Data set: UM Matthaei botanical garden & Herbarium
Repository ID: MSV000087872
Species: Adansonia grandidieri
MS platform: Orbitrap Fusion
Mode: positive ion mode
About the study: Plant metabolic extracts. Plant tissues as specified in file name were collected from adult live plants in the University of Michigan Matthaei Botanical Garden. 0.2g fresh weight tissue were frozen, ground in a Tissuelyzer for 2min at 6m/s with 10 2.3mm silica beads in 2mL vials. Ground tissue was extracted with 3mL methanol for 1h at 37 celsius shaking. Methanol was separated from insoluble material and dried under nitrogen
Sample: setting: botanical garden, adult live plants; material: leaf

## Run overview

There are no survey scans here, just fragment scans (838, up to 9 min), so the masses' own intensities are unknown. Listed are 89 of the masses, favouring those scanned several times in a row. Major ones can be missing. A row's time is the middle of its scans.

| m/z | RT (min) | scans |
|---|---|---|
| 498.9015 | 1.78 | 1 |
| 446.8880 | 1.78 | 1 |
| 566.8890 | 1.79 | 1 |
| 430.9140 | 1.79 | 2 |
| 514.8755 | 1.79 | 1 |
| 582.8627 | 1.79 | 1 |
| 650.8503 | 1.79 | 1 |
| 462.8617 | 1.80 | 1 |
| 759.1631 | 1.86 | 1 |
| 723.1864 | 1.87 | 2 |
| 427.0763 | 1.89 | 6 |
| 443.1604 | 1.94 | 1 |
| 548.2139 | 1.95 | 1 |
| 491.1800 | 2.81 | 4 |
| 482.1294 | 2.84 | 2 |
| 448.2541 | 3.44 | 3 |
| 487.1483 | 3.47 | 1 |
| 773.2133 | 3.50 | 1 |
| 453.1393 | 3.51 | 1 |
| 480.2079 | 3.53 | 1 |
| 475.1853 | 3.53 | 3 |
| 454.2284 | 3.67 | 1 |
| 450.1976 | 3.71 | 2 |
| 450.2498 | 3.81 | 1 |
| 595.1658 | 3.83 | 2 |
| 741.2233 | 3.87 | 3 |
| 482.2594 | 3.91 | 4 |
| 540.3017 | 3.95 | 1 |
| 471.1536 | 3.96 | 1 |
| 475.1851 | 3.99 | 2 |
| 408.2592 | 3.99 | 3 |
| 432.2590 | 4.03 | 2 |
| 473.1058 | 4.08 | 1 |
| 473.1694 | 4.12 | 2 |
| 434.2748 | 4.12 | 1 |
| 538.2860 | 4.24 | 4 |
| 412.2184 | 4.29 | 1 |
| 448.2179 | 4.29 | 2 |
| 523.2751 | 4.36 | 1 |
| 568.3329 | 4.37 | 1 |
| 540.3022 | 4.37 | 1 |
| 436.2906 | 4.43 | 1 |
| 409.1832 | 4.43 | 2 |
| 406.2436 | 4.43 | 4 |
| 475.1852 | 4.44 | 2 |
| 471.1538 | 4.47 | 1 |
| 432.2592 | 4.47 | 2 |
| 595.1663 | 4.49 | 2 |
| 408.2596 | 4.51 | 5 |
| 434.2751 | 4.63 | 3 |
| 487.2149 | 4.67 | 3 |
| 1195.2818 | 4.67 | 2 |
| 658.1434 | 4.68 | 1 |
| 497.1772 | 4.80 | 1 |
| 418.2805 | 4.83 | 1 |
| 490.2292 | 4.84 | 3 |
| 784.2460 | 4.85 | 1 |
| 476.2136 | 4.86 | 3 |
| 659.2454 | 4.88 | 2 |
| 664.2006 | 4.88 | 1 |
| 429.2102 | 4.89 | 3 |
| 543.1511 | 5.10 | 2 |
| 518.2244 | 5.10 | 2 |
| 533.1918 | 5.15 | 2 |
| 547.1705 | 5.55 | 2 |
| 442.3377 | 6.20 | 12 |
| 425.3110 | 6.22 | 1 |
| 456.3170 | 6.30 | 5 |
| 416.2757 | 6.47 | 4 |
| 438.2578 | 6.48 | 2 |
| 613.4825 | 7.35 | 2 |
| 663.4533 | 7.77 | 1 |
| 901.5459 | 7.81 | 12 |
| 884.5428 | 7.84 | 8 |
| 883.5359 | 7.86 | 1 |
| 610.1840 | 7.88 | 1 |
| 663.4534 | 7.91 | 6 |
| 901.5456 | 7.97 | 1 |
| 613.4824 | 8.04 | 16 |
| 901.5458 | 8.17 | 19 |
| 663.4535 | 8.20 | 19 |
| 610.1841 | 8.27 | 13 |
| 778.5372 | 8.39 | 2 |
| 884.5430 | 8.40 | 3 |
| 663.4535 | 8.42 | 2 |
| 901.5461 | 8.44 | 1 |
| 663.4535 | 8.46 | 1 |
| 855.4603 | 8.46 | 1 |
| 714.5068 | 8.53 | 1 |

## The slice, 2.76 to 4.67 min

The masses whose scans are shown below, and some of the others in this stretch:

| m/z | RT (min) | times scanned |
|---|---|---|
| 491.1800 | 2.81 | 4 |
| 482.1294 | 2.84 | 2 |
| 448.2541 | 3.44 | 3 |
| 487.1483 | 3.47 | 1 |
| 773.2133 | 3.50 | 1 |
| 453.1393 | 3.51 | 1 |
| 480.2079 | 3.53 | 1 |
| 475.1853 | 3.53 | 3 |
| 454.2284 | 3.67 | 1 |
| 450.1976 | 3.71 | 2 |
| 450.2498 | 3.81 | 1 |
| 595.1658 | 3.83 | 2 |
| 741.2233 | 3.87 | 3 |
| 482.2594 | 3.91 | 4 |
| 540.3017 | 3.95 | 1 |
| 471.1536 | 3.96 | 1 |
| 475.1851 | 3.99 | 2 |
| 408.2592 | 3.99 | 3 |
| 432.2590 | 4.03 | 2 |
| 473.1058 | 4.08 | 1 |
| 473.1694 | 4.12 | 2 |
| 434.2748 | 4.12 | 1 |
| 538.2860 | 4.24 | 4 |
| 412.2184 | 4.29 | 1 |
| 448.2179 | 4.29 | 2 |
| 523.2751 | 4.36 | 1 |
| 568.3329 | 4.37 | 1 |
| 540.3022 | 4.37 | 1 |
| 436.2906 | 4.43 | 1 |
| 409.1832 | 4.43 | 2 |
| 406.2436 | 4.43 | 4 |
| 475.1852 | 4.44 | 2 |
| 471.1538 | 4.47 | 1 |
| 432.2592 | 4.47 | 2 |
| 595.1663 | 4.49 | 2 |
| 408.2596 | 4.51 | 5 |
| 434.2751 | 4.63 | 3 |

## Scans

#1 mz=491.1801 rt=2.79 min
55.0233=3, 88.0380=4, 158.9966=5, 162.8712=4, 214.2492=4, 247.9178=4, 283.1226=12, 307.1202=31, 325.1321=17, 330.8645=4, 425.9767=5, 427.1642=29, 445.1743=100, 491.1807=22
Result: Mass differences fit CH2O2 to 445.1743, CH2O2 + H2O to 427.1642. Candidate ion formulas, none certain: C19H31N4O9S+ 0.18.

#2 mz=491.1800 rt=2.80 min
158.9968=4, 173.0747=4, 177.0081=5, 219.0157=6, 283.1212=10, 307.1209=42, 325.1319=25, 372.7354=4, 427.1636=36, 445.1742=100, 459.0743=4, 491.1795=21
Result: Mass differences fit CH2O2 to 445.1742, CH2O2 + H2O to 427.1636. Candidate ion formulas, none certain: C19H31N4O9S+ 0.15.

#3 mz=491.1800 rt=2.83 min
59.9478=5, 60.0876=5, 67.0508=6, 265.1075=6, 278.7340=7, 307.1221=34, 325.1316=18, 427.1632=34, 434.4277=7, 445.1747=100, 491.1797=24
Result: Mass differences fit CH2O2 to 445.1747, CH2O2 + H2O to 427.1632. Candidate ion formulas, none certain: C27H27N2O7+ 0.67. The first would be C27H26N2O7 as [M+H]+. If C27H27N2O7+: fragments: 445.1747 C26H25N2O5+, 307.1221 C22H15N2+, 265.1075 C14H17O5+.

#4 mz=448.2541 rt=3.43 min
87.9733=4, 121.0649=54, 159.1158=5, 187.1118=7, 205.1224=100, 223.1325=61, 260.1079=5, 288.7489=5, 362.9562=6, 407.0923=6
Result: Tentative composition C21H38NO9+.
Peaks:
m/z 121.0649 C8H9O+
m/z 187.1118 C13H15O+
m/z 205.1224 C13H17O2+
m/z 223.1325 C13H19O3+

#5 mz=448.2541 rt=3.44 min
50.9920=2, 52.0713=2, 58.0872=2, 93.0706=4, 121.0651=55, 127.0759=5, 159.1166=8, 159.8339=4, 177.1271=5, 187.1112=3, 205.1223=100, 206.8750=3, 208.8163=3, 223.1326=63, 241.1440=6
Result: Tentative composition C21H38NO9+.
Peaks:
m/z 121.0651 C8H9O+
m/z 127.0759 C7H11O2+
m/z 159.1166 C12H15+
m/z 177.1271 C12H17O+
m/z 205.1223 C13H17O2+
m/z 223.1326 C13H19O3+
m/z 241.1440 C13H21O4+

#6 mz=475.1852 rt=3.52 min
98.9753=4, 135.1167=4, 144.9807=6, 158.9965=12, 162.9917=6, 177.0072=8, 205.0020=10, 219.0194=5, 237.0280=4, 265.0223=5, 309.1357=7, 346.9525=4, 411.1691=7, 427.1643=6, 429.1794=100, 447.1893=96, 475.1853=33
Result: Mass differences fit CO to 447.1893, CH2O2 to 429.1794.

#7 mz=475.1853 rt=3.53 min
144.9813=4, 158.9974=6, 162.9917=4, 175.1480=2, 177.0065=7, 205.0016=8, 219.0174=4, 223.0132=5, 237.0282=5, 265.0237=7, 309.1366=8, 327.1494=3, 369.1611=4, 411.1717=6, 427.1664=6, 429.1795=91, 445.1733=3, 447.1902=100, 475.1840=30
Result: Mass differences fit CO to 447.1902, CH2O2 to 429.1795.

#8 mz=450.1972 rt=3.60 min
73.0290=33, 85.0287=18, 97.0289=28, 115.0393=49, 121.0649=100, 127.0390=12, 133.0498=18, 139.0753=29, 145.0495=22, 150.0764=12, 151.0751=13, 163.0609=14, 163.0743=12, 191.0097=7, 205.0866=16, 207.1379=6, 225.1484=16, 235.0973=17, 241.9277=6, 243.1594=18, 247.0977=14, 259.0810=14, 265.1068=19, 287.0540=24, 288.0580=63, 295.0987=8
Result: Tentatively OCCc1ccc(OC2OC(COC3OCC(O)C(O)C3O)C(O)C(O)C2O)cc1 or a related isomer (C19H28O11, [M+NH4]+).
Possible structures for C19H28O11 [M+NH4]+ (probability):
OCCc1ccc(OC2OC(COC3OCC(O)C(O)C3O)C(O)C(O)C2O)cc1 0.40
OCC1OC(OCCc2ccc(O)cc2)C(OC2OCC(O)C(O)C2O)C(O)C1O 0.09
OCCc1ccc(OC2OC(COC3OC(CO)C(O)C3O)C(O)C(O)C2O)cc1 0.03
Oc1ccc(CCOC2OC(COC3OCC(O)C(O)C3O)C(O)C(O)C2O)cc1 0.03
not listed 0.45
Peaks:
m/z 73.0290 C3H5O2+
m/z 85.0287 C4H5O2+
m/z 97.0289 C5H5O2+
m/z 115.0393 C5H7O3+
m/z 121.0649 C8H9O+
m/z 127.0390 C6H7O3+
m/z 133.0498 C5H9O4+
m/z 139.0753 C8H11O2+
m/z 145.0495 C6H9O4+
m/z 150.0764 C5H12NO4+
m/z 151.0751 C9H11O2+
m/z 163.0609 C6H11O5+
m/z 205.0866 C12H13O3+
m/z 207.1379 C13H19O2+
m/z 225.1484 C13H21O3+
m/z 235.0973 C13H15O4+
m/z 243.1594 C13H23O4+
m/z 247.0977 C14H15O4+
m/z 259.0810 C11H15O7+

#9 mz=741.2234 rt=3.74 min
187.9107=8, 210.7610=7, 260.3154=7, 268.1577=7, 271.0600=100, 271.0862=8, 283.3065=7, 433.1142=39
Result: Likely formula C33H40O19 ([M+H]+, ion C33H41O19+).
Possible structures for C33H40O19 [M+H]+ (probability):
CC1OC(OC2C(Oc3ccc(-c4coc5cc(OC6OC(CO)C(O)C(O)C6O)cc(O)c5c4=O)cc3)OC(CO)C(O)C2O)C(O)C(O)C1O 0.11
CC1OC(OCC2OC(Oc3cc(O)c4c(=O)cc(-c5ccc(O)cc5)oc4c3)C(O)C(O)C2O)C(O)C(O)C1OC1OC(CO)C(O)C(O)C1O (in silico) 0.06
CC1OC(OC2C(OC3C(CO)OC(Oc4cc(O)c5c(=O)c(-c6ccc(O)cc6)coc5c4)C(O)C3O)OC(CO)C(O)C2O)C(O)C(O)C1O 0.05
CC1OC(OCC2OC(Oc3cc(O)c4c(=O)c(-c5ccc(O)cc5)coc4c3)C(O)C(O)C2O)C(O)C(O)C1OC1OC(CO)C(O)C(O)C1O 0.05
not listed 0.73
Peaks:
m/z 271.0600 C15H11O5+
m/z 433.1142 C21H21O10+

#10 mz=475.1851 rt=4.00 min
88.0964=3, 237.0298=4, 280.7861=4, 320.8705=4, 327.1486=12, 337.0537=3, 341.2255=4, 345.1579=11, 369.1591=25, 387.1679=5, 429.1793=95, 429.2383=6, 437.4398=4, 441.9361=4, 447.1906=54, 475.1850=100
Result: Mass differences fit CO to 447.1906, CH2O2 to 429.1793. Candidate ion formulas, none certain: C27H27N2O6+ 0.72. The first would be C27H26N2O6 as [M+H]+. If C27H27N2O6+: assigned ions: 447.1906 C26H27N2O5+, 429.1793 C26H25N2O4+, 369.1591 C24H21N2O2+, 327.1486 C22H19N2O+.

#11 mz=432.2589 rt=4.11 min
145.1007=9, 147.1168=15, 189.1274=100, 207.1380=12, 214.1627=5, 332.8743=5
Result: Likely formula C21H34O8 ([M+NH4]+, ion C21H38NO8+). A better scan would help confirm this.
Peaks:
m/z 145.1007 C11H13+
m/z 147.1168 C11H15+
m/z 189.1274 C13H17O+
m/z 207.1380 C13H19O2+

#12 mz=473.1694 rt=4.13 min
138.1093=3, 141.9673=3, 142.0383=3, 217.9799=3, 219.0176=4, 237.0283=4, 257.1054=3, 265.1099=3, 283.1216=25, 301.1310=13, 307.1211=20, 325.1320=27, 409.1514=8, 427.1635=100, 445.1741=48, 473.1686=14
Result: Mass differences fit CO to 445.1741, CH2O2 to 427.1635. Candidate ion formulas, none certain: C19H29N4O8S+ 0.10.

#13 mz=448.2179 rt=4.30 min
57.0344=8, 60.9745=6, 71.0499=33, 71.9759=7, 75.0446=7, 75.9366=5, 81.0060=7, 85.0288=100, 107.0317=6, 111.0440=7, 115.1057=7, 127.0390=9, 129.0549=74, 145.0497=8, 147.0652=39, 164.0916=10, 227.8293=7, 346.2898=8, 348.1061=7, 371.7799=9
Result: Tentatively CC1OC(OC2C(O)C(CO)OC(OCCc3ccccc3)C2O)C(O)C(O)C1O or a related isomer (C20H30O10, [M+NH4]+). Likely class: Organooxygen compounds.
Peaks:
m/z 57.0344 C3H5O+
m/z 71.0499 C4H7O+
m/z 75.0446 C3H7O2+
m/z 85.0288 C4H5O2+
m/z 111.0440 C6H7O2+
m/z 127.0390 C6H7O3+
m/z 129.0549 C6H9O3+
m/z 145.0497 C6H9O4+
m/z 147.0652 C6H11O4+
m/z 164.0916 C6H14NO4+

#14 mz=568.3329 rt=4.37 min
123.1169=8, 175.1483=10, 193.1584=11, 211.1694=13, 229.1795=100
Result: The ion is C26H50NO12+.
Peaks:
m/z 123.1169 C9H15+
m/z 175.1483 C13H19+
m/z 193.1584 C13H21O+
m/z 211.1694 C13H23O2+
m/z 229.1795 C13H25O3+

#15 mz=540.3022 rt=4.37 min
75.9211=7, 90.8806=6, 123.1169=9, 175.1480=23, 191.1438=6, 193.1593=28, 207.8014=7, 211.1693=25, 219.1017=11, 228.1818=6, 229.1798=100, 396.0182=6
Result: Likely formula C24H42O12 ([M+NH4]+, ion C24H46NO12+).
Peaks:
m/z 123.1169 C9H15+
m/z 175.1480 C13H19+
m/z 191.1438 C13H19O+
m/z 193.1593 C13H21O+
m/z 211.1693 C13H23O2+
m/z 219.1017 C13H15O3+
m/z 229.1798 C13H25O3+

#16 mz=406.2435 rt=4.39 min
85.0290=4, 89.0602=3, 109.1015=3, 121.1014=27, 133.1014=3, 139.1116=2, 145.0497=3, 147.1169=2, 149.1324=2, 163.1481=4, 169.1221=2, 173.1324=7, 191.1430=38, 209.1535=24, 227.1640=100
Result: Likely formula C19H32O8 ([M+NH4]+, ion C19H36NO8+).
Peaks:
m/z 85.0290 C4H5O2+
m/z 121.1014 C9H13+
m/z 173.1324 C13H17+
m/z 191.1430 C13H19O+
m/z 209.1535 C13H21O2+
m/z 227.1640 C13H23O3+

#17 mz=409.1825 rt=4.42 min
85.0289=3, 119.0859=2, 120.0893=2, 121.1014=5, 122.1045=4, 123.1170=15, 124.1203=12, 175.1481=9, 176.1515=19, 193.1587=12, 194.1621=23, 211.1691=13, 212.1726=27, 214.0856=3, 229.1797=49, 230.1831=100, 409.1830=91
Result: By mass alone: 123.1170 C9H15+, 121.1014 C9H13+.

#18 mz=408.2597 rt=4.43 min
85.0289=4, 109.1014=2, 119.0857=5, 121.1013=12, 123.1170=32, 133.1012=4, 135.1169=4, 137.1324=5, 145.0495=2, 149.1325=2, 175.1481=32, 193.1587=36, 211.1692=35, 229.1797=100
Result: Likely formula C19H34O8 ([M+NH4]+, ion C19H38NO8+).
Peaks:
m/z 85.0289 C4H5O2+
m/z 119.0857 C9H11+
m/z 121.1013 C9H13+
m/z 123.1170 C9H15+
m/z 133.1012 C10H13+
m/z 135.1169 C10H15+
m/z 137.1324 C10H17+
m/z 175.1481 C13H19+
m/z 193.1587 C13H21O+
m/z 211.1692 C13H23O2+
m/z 229.1797 C13H25O3+

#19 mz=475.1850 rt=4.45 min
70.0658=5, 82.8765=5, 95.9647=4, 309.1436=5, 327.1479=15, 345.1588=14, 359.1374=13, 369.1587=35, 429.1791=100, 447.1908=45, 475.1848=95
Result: Tentative composition C27H27N2O6+. A better scan would help confirm this.
Peaks:
m/z 70.0658 C4H8N+
m/z 309.1436 C15H21N2O5+
m/z 327.1479 C22H19N2O+
m/z 345.1588 C22H21N2O2+
m/z 359.1374 C19H21NO6+•
m/z 369.1587 C24H21N2O2+
m/z 429.1791 C26H25N2O4+ (loss of CH2O2)
m/z 447.1908 C26H27N2O5+ (loss of CO)
m/z 475.1848 precursor

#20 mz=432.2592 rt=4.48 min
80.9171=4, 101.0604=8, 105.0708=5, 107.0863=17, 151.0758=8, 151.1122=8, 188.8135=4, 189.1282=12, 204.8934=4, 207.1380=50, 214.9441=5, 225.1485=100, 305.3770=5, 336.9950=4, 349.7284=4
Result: Tentative composition C21H38NO8+.
Peaks:
m/z 101.0604 C5H9O2+
m/z 105.0708 C8H9+
m/z 107.0863 C8H11+
m/z 151.0758 C9H11O2+
m/z 151.1122 C10H15O+
m/z 189.1282 C13H17O+
m/z 207.1380 C13H19O2+
m/z 225.1485 C13H21O3+

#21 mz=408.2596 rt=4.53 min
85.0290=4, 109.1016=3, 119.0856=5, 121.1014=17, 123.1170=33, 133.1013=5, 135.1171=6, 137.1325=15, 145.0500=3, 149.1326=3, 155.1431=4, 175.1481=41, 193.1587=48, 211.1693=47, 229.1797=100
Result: Likely formula C19H34O8 ([M+NH4]+, ion C19H38NO8+).
Peaks:
m/z 85.0290 C4H5O2+
m/z 119.0856 C9H11+
m/z 121.1014 C9H13+
m/z 123.1170 C9H15+
m/z 133.1013 C10H13+
m/z 135.1171 C10H15+
m/z 137.1325 C10H17+
m/z 175.1481 C13H19+
m/z 193.1587 C13H21O+
m/z 211.1693 C13H23O2+
m/z 229.1797 C13H25O3+

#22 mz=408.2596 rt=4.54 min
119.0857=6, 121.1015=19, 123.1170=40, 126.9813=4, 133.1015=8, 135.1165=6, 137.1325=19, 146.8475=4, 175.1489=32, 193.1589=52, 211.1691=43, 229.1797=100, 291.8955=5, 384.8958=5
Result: Likely formula C19H34O8 ([M+NH4]+, ion C19H38NO8+).
Peaks:
m/z 119.0857 C9H11+
m/z 121.1015 C9H13+
m/z 123.1170 C9H15+
m/z 133.1015 C10H13+
m/z 135.1165 C10H15+
m/z 137.1325 C10H17+
m/z 175.1489 C13H19+
m/z 193.1589 C13H21O+
m/z 211.1691 C13H23O2+
m/z 229.1797 C13H25O3+

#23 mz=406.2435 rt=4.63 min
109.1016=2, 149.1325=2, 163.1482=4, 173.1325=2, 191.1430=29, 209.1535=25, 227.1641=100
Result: Likely formula C19H32O8 ([M+NH4]+, ion C19H36NO8+).
Peaks:
m/z 191.1430 C13H19O+
m/z 209.1535 C13H21O2+
m/z 227.1641 C13H23O3+

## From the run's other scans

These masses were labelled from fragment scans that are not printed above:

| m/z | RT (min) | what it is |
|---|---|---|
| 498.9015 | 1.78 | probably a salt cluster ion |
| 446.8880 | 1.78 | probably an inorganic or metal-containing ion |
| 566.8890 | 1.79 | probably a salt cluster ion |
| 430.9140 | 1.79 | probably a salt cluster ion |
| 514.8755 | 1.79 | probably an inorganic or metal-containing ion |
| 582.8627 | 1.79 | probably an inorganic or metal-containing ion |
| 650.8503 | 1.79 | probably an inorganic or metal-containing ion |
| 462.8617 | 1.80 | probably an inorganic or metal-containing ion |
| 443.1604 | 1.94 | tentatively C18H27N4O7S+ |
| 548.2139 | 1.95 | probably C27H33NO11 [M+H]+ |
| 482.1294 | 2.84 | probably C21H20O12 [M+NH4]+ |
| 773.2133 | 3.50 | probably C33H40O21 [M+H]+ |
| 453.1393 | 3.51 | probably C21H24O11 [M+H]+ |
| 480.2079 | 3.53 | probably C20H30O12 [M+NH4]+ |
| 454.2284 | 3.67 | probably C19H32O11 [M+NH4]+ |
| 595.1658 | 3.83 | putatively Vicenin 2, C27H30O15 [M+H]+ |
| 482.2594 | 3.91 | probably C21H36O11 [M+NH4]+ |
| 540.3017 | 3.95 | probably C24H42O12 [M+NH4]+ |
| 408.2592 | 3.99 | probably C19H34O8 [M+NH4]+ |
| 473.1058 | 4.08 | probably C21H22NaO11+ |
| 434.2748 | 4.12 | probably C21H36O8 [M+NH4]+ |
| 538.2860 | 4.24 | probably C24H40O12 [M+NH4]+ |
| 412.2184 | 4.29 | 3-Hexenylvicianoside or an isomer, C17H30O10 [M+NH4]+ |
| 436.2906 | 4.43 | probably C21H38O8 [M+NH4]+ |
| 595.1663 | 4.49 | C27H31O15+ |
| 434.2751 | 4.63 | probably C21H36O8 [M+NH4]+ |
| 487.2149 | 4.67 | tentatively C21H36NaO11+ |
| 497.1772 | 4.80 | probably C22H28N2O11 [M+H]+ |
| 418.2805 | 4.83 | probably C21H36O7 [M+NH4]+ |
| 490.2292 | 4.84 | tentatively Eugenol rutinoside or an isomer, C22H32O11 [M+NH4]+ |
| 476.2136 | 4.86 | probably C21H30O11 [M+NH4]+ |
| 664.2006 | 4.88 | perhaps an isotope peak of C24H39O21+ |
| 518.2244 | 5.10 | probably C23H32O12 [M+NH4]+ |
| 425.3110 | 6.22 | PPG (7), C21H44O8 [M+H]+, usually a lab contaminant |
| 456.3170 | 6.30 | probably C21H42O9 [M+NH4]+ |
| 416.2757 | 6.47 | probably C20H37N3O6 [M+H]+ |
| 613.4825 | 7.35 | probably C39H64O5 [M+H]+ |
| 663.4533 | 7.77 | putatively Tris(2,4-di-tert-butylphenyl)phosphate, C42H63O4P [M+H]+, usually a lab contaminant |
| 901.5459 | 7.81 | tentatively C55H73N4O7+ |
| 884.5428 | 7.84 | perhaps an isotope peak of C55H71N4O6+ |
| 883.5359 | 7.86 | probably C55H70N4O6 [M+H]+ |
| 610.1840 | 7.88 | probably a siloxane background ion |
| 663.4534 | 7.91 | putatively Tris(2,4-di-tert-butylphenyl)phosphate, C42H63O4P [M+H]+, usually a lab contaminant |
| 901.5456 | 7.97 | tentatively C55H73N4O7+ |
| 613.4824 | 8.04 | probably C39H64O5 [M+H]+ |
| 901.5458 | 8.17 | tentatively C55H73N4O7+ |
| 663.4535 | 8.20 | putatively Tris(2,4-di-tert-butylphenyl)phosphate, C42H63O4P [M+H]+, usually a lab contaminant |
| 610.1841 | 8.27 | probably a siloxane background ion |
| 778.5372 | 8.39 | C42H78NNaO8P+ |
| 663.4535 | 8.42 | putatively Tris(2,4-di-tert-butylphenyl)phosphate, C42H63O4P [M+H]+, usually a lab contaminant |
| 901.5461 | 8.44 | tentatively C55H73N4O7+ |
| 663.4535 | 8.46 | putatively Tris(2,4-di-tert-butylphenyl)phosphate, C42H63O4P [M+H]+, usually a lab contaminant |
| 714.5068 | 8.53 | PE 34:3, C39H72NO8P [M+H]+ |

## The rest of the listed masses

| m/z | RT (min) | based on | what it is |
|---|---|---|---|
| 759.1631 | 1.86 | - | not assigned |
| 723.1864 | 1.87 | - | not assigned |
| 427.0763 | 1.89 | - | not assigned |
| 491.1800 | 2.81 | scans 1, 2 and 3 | not assigned |
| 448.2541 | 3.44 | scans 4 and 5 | tentatively C21H38NO9+ |
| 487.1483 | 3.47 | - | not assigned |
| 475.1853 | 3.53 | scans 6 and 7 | not assigned |
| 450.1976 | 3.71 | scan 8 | tentatively OCCc1ccc(OC2OC(COC3OCC(O)C(O)C3O)C(O)C(O)C2O)cc1 or an isomer, C19H28O11 [M+NH4]+ |
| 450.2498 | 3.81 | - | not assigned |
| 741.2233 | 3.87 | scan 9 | probably C33H40O19 [M+H]+ |
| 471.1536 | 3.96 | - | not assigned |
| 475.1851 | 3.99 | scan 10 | not assigned |
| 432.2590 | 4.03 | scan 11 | probably C21H34O8 [M+NH4]+ |
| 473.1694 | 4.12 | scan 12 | not assigned |
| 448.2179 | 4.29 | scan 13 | tentatively CC1OC(OC2C(O)C(CO)OC(OCCc3ccccc3)C2O)C(O)C(O)C1O or an isomer, C20H30O10 [M+NH4]+ |
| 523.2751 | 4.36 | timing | probably [M+H]+ of the molecule that gives 540.3022 (C24H42O12) |
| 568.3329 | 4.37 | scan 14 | C26H50NO12+ |
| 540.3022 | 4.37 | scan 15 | probably C24H42O12 [M+NH4]+ |
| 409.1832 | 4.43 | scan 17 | not assigned |
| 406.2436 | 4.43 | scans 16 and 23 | probably C19H32O8 [M+NH4]+ |
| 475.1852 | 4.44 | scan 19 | tentatively C27H27N2O6+ |
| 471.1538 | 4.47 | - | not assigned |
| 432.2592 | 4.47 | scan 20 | tentatively C21H38NO8+ |
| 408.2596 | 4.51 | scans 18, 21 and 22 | probably C19H34O8 [M+NH4]+ |
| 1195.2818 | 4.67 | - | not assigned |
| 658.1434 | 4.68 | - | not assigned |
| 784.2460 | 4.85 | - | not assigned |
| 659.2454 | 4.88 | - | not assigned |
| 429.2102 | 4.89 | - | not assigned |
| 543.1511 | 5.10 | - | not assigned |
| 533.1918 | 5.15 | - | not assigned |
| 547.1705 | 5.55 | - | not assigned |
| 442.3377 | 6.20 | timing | probably [M+NH4]+ of the molecule that gives 425.3110 (PPG (7)), usually a lab contaminant |
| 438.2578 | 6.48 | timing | probably [M+Na]+ of the molecule that gives 416.2757 (C20H37N3O6) |
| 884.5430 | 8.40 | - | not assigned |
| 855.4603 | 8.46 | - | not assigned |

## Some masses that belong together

- At 4.37 min, 2 masses probably come from one molecule, C24H42O12: 540.3022 [M+NH4]+ and 523.2751 [M+H]+.
- At 6.22 min, 2 masses probably come from one molecule, PPG (7) (C21H44O8), usually a lab contaminant: 425.3110 [M+H]+ and 442.3377 [M+NH4]+.
- At 6.47 min, 2 masses probably come from one molecule, C20H37N3O6: 416.2757 [M+H]+ and 438.2578 [M+Na]+.